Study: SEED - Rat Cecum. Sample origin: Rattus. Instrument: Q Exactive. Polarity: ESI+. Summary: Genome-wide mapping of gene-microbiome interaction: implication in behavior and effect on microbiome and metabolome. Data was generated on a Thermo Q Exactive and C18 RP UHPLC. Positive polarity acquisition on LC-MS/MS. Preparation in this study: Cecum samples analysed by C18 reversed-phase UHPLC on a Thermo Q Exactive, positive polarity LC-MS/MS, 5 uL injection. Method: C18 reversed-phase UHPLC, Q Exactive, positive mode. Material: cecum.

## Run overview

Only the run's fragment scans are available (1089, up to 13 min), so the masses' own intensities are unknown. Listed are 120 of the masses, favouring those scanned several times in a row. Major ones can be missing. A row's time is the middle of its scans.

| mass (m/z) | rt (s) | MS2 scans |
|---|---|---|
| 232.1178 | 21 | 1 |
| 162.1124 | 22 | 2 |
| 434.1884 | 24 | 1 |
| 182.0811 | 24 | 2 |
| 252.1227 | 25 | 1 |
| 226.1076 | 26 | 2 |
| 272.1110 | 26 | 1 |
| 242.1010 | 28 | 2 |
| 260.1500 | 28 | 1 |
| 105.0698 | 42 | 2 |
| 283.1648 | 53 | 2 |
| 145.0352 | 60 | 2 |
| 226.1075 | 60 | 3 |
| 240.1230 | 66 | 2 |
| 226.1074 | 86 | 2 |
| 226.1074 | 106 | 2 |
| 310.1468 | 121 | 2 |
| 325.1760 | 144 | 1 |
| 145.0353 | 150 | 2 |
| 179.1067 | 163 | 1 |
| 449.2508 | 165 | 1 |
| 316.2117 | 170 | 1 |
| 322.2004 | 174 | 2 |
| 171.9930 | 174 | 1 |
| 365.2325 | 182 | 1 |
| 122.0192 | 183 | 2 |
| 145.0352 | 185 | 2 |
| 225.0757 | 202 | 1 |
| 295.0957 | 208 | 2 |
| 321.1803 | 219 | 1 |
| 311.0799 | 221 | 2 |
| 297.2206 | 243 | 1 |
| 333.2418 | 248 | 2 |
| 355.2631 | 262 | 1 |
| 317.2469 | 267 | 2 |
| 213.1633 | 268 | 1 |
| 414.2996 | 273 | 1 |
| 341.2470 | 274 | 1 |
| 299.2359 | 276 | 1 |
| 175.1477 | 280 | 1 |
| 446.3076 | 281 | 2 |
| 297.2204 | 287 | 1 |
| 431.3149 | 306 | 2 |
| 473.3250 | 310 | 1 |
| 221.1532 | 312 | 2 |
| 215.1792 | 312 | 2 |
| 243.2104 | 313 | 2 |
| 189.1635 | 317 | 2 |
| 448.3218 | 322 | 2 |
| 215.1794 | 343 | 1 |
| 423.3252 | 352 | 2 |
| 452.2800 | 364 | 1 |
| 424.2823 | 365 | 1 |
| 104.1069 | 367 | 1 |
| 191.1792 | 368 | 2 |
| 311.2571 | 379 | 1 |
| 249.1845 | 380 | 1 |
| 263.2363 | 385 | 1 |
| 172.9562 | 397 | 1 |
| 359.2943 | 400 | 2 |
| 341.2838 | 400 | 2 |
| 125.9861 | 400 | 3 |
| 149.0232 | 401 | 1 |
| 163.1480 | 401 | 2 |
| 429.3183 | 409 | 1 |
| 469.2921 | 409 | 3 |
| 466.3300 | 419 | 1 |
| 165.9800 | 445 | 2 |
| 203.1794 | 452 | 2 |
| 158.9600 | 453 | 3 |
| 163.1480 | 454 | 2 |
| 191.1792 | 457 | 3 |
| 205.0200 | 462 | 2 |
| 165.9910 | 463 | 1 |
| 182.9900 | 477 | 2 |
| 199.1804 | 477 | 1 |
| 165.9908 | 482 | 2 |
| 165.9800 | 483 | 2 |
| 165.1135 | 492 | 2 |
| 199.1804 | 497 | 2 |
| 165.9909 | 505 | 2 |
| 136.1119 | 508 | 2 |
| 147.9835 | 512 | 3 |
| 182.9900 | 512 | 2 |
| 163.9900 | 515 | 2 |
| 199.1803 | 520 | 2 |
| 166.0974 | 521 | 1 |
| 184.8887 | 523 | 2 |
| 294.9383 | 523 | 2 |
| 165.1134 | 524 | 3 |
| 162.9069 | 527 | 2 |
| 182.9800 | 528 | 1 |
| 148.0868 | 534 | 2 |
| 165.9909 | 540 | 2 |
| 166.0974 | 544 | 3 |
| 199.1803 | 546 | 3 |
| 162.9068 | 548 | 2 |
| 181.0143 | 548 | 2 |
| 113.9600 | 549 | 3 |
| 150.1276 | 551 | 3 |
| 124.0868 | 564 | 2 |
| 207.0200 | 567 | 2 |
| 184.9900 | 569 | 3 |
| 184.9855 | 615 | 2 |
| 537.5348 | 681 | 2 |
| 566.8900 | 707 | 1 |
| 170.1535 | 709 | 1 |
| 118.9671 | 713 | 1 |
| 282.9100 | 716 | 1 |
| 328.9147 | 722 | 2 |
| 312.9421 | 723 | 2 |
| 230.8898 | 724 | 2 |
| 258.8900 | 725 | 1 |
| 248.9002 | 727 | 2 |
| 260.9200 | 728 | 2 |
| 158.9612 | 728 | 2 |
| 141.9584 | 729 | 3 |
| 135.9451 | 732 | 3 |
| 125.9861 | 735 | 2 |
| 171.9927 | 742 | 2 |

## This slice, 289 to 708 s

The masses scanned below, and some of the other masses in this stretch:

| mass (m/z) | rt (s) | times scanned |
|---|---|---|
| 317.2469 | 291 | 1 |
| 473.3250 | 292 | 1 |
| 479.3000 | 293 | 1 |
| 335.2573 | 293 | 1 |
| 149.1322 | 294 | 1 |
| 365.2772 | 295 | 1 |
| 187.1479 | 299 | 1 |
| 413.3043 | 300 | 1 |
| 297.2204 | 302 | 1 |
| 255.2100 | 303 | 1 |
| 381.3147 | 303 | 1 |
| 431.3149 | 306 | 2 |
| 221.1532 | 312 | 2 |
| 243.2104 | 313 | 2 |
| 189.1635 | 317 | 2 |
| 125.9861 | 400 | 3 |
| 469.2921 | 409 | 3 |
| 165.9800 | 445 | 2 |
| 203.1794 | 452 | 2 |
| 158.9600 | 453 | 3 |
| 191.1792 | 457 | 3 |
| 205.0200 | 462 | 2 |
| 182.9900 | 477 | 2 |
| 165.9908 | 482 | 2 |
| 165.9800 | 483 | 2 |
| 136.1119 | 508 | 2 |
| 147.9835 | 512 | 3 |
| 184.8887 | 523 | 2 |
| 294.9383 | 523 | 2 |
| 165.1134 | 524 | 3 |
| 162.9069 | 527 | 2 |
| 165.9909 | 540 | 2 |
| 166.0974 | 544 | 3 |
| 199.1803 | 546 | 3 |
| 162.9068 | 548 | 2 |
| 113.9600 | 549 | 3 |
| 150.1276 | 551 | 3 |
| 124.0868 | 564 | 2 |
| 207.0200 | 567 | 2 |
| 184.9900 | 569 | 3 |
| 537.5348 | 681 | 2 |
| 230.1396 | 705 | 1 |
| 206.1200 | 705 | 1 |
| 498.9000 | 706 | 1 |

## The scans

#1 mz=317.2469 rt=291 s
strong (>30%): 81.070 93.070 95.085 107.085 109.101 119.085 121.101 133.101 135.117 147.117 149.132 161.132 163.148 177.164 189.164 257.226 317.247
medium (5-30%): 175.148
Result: The ion is C21H33O2+. Confidence 1.00.
Peaks:
317.247 = C21H33O2+ (precursor)
257.226 = C19H29+
189.164 = C14H21+
177.164 = C13H21+
175.148 = C13H19+
163.148 = C12H19+
161.132 = C12H17+
149.132 = C11H17+
147.117 = C11H15+
135.117 = C10H15+
133.101 = C10H13+
121.101 = C9H13+
119.085 = C9H11+
109.101 = C8H13+
107.085 = C8H11+
95.085 = C7H11+
93.070 = C7H9+
81.070 = C6H9+

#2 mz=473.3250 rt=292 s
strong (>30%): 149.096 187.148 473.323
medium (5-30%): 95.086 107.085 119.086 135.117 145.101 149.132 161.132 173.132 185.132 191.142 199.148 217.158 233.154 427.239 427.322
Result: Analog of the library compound (C=C(C)C1CCC2(C(=O)O)CCC3(C)C(CCC4C5(C)CCC(=O)C(C)(C)C5C(O)CC43C)C12); mass difference +1.9793, +O -CH2. That gives C29H44O5 ([M+H]+). The formula is firmer than the structure.
Peaks:
473.323 = C29H45O5+ (precursor)
233.154 = C15H21O2+
217.158 = C15H21O+
199.148 = C15H19+
191.142 = C13H19O+
187.148 = C14H19+
185.132 = C14H17+
173.132 = C13H17+
161.132 = C12H17+
149.132 = C11H17+
149.096 = C10H13O+
145.101 = C11H13+
135.117 = C10H15+
119.086 = C9H11+
107.085 = C8H11+
95.086 = C7H11+

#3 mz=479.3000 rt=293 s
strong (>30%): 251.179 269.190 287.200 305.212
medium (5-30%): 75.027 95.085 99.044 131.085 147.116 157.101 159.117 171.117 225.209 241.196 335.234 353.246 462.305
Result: C27H43O7+; most likely C27H42O7 as [M+H]+. No structure assigned. Confidence 0.96.
Peaks:
353.246 = C24H33O2+
305.212 = C19H29O3+
287.200 = C19H27O2+
269.190 = C19H25O+
251.179 = C19H23+
241.196 = C18H25+
171.117 = C13H15+
159.117 = C12H15+
157.101 = C12H13+
147.116 = C11H15+
131.085 = C10H11+
99.044 = C5H7O2+
95.085 = C7H11+

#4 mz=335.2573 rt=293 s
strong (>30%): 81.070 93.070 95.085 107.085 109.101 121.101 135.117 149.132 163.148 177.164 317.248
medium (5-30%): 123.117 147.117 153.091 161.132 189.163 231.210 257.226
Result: The ion is C21H35O3+. Confidence 1.00.
Peaks:
317.248 = C21H33O2+
257.226 = C19H29+
231.210 = C17H27+
189.163 = C14H21+
177.164 = C13H21+
163.148 = C12H19+
161.132 = C12H17+
153.091 = C9H13O2+
149.132 = C11H17+
147.117 = C11H15+
135.117 = C10H15+
123.117 = C9H15+
121.101 = C9H13+
109.101 = C8H13+
107.085 = C8H11+
95.085 = C7H11+
93.070 = C7H9+
81.070 = C6H9+

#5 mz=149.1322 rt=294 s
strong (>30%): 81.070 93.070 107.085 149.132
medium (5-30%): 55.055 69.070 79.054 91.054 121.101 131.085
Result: The ion is C11H17+. Confidence 1.00.
Peaks:
149.132 = C11H17+ (precursor)
121.101 = C9H13+
107.085 = C8H11+
93.070 = C7H9+
91.054 = C7H7+
81.070 = C6H9+
79.054 = C6H7+
69.070 = C5H9+
55.055 = C4H7+

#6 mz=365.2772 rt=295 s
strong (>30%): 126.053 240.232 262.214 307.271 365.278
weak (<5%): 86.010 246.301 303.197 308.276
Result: [M+Na]+ of C19H38N2O3: Lauramidopropyl betaine, CCCCCCCCCCCC(=O)NCCC[N+](C)(C)CC(=O)[O-], or an isomer much like it. Confidence 0.94.
Peaks:
365.278 = C19H38N2NaO3+ (precursor)
307.271 = C17H36N2NaO+
262.214 = C15H29NNaO+
240.232 = C15H30NO+
126.053 = C4H9NNaO2+

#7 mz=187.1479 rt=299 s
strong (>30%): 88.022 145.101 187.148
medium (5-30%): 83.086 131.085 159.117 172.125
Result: The ion is C14H19+. Confidence 1.00.
Peaks:
187.148 = C14H19+ (precursor)
159.117 = C12H15+
145.101 = C11H13+
131.085 = C10H11+
83.086 = C6H11+

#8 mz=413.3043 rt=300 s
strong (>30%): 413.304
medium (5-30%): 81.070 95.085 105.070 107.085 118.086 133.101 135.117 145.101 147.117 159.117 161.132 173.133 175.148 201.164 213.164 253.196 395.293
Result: The ion is C27H41O3+. Confidence 1.00.
Peaks:
413.304 = C27H41O3+ (precursor)
395.293 = C27H39O2+
253.196 = C19H25+
213.164 = C16H21+
201.164 = C15H21+
175.148 = C13H19+
173.133 = C13H17+
161.132 = C12H17+
159.117 = C12H15+
147.117 = C11H15+
145.101 = C11H13+
135.117 = C10H15+
133.101 = C10H13+
107.085 = C8H11+
105.070 = C8H9+
95.085 = C7H11+
81.070 = C6H9+

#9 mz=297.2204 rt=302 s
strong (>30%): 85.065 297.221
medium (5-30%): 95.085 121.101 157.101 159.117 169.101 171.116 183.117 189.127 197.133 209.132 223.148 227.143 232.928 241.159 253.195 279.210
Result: The ion is C21H29O+. Confidence 0.96.
Peaks:
297.221 = C21H29O+ (precursor)
279.210 = C21H27+
253.195 = C19H25+
241.159 = C17H21O+
227.143 = C16H19O+
223.148 = C17H19+
209.132 = C16H17+
197.133 = C15H17+
189.127 = C13H17O+
183.117 = C14H15+
171.116 = C13H15+
169.101 = C13H13+
159.117 = C12H15+
157.101 = C12H13+
121.101 = C9H13+
95.085 = C7H11+
85.065 = C5H9O+

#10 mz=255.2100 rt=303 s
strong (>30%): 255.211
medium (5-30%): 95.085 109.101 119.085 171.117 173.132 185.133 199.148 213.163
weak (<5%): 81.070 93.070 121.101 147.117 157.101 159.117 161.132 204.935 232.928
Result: The ion is C19H27+. Confidence 1.00.
Peaks:
255.211 = C19H27+ (precursor)
213.163 = C16H21+
199.148 = C15H19+
185.133 = C14H17+
173.132 = C13H17+
171.117 = C13H15+
161.132 = C12H17+
159.117 = C12H15+
157.101 = C12H13+
147.117 = C11H15+
121.101 = C9H13+
119.085 = C9H11+
109.101 = C8H13+
95.085 = C7H11+
93.070 = C7H9+
81.070 = C6H9+

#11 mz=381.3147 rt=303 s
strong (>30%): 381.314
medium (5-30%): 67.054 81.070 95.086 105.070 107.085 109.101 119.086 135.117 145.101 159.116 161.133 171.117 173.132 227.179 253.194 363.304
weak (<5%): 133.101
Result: The ion is C27H41O+. Confidence 1.00.
Peaks:
381.314 = C27H41O+ (precursor)
363.304 = C27H39+
253.194 = C19H25+
227.179 = C17H23+
173.132 = C13H17+
171.117 = C13H15+
161.133 = C12H17+
159.116 = C12H15+
145.101 = C11H13+
135.117 = C10H15+
133.101 = C10H13+
119.086 = C9H11+
109.101 = C8H13+
107.085 = C8H11+
105.070 = C8H9+
95.086 = C7H11+
81.070 = C6H9+
67.054 = C5H7+

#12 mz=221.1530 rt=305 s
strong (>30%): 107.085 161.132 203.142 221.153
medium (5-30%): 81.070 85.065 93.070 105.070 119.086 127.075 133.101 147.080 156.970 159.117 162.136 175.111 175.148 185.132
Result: The ion is C14H21O2+. Confidence 1.00.
Peaks:
221.153 = C14H21O2+ (precursor)
203.142 = C14H19O+
185.132 = C14H17+
175.148 = C13H19+
175.111 = C12H15O+
161.132 = C12H17+
159.117 = C12H15+
147.080 = C10H11O+
133.101 = C10H13+
127.075 = C7H11O2+
119.086 = C9H11+
107.085 = C8H11+
105.070 = C8H9+
93.070 = C7H9+
85.065 = C5H9O+
81.070 = C6H9+

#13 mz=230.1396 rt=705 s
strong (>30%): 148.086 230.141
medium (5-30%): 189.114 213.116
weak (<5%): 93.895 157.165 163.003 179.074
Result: The ion is C12H16N5+. This scan alone may not settle the call. Confidence 0.97.
Peaks:
230.141 = C12H16N5+ (precursor)
189.114 = C10H13N4+
148.086 = C8H10N3+

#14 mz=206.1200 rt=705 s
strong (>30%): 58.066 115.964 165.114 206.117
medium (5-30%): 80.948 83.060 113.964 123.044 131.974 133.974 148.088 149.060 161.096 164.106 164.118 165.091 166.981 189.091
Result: Tentative composition C12H16NO2+. Confidence 0.87.
Peaks:
206.117 = C12H16NO2+ (precursor)
189.091 = C12H13O2+
165.114 = C10H15NO+•
165.091 = C10H13O2+
164.106 = C10H14NO+
161.096 = C11H13O+
149.060 = C9H9O2+
148.088 = C10H12O+•
123.044 = C7H7O2+
58.066 = C3H8N+

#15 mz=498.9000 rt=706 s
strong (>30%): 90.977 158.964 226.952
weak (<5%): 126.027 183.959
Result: Likely salt cluster ion. Confidence 0.96.

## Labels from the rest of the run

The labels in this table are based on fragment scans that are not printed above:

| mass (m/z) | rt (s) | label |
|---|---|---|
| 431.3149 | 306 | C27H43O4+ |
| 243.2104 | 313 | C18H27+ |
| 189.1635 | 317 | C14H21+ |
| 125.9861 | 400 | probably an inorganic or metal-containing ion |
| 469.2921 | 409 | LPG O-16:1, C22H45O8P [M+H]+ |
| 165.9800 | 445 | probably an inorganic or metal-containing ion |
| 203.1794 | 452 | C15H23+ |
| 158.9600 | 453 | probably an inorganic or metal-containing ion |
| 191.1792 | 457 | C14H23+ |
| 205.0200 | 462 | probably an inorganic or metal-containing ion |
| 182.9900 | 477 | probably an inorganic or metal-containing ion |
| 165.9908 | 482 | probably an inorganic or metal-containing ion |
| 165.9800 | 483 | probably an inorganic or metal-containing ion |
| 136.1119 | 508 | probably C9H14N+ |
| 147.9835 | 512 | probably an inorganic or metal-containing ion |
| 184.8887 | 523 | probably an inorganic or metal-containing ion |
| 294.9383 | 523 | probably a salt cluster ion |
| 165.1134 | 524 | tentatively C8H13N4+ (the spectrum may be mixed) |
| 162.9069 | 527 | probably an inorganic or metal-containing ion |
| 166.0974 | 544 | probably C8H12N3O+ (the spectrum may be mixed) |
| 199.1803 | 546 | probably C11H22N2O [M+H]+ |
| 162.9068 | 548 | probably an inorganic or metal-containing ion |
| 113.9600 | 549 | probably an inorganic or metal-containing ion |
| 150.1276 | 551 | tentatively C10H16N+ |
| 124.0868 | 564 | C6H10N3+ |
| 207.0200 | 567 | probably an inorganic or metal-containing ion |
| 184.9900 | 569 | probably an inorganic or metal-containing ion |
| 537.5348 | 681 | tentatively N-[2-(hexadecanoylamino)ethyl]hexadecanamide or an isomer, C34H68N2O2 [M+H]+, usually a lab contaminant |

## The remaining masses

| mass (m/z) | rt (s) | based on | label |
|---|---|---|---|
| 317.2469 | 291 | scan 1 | C21H33O2+ |
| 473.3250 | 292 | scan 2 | probably C29H44O5 [M+H]+ |
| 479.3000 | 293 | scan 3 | probably C27H42O7 [M+H]+ |
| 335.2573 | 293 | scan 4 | C21H35O3+ |
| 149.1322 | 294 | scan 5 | C11H17+ |
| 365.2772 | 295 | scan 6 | Lauramidopropyl betaine or an isomer, C19H38N2O3 [M+Na]+, usually a lab contaminant |
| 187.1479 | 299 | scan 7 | C14H19+ |
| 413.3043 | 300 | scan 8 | C27H41O3+ |
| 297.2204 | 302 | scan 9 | C21H29O+ |
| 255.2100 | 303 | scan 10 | C19H27+ |
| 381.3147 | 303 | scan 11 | C27H41O+ |
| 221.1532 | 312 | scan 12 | C14H21O2+ |
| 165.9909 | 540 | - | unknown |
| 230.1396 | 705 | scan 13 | probably C12H16N5+ |
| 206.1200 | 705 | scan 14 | tentatively C12H16NO2+ |
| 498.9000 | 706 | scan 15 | probably a salt cluster ion |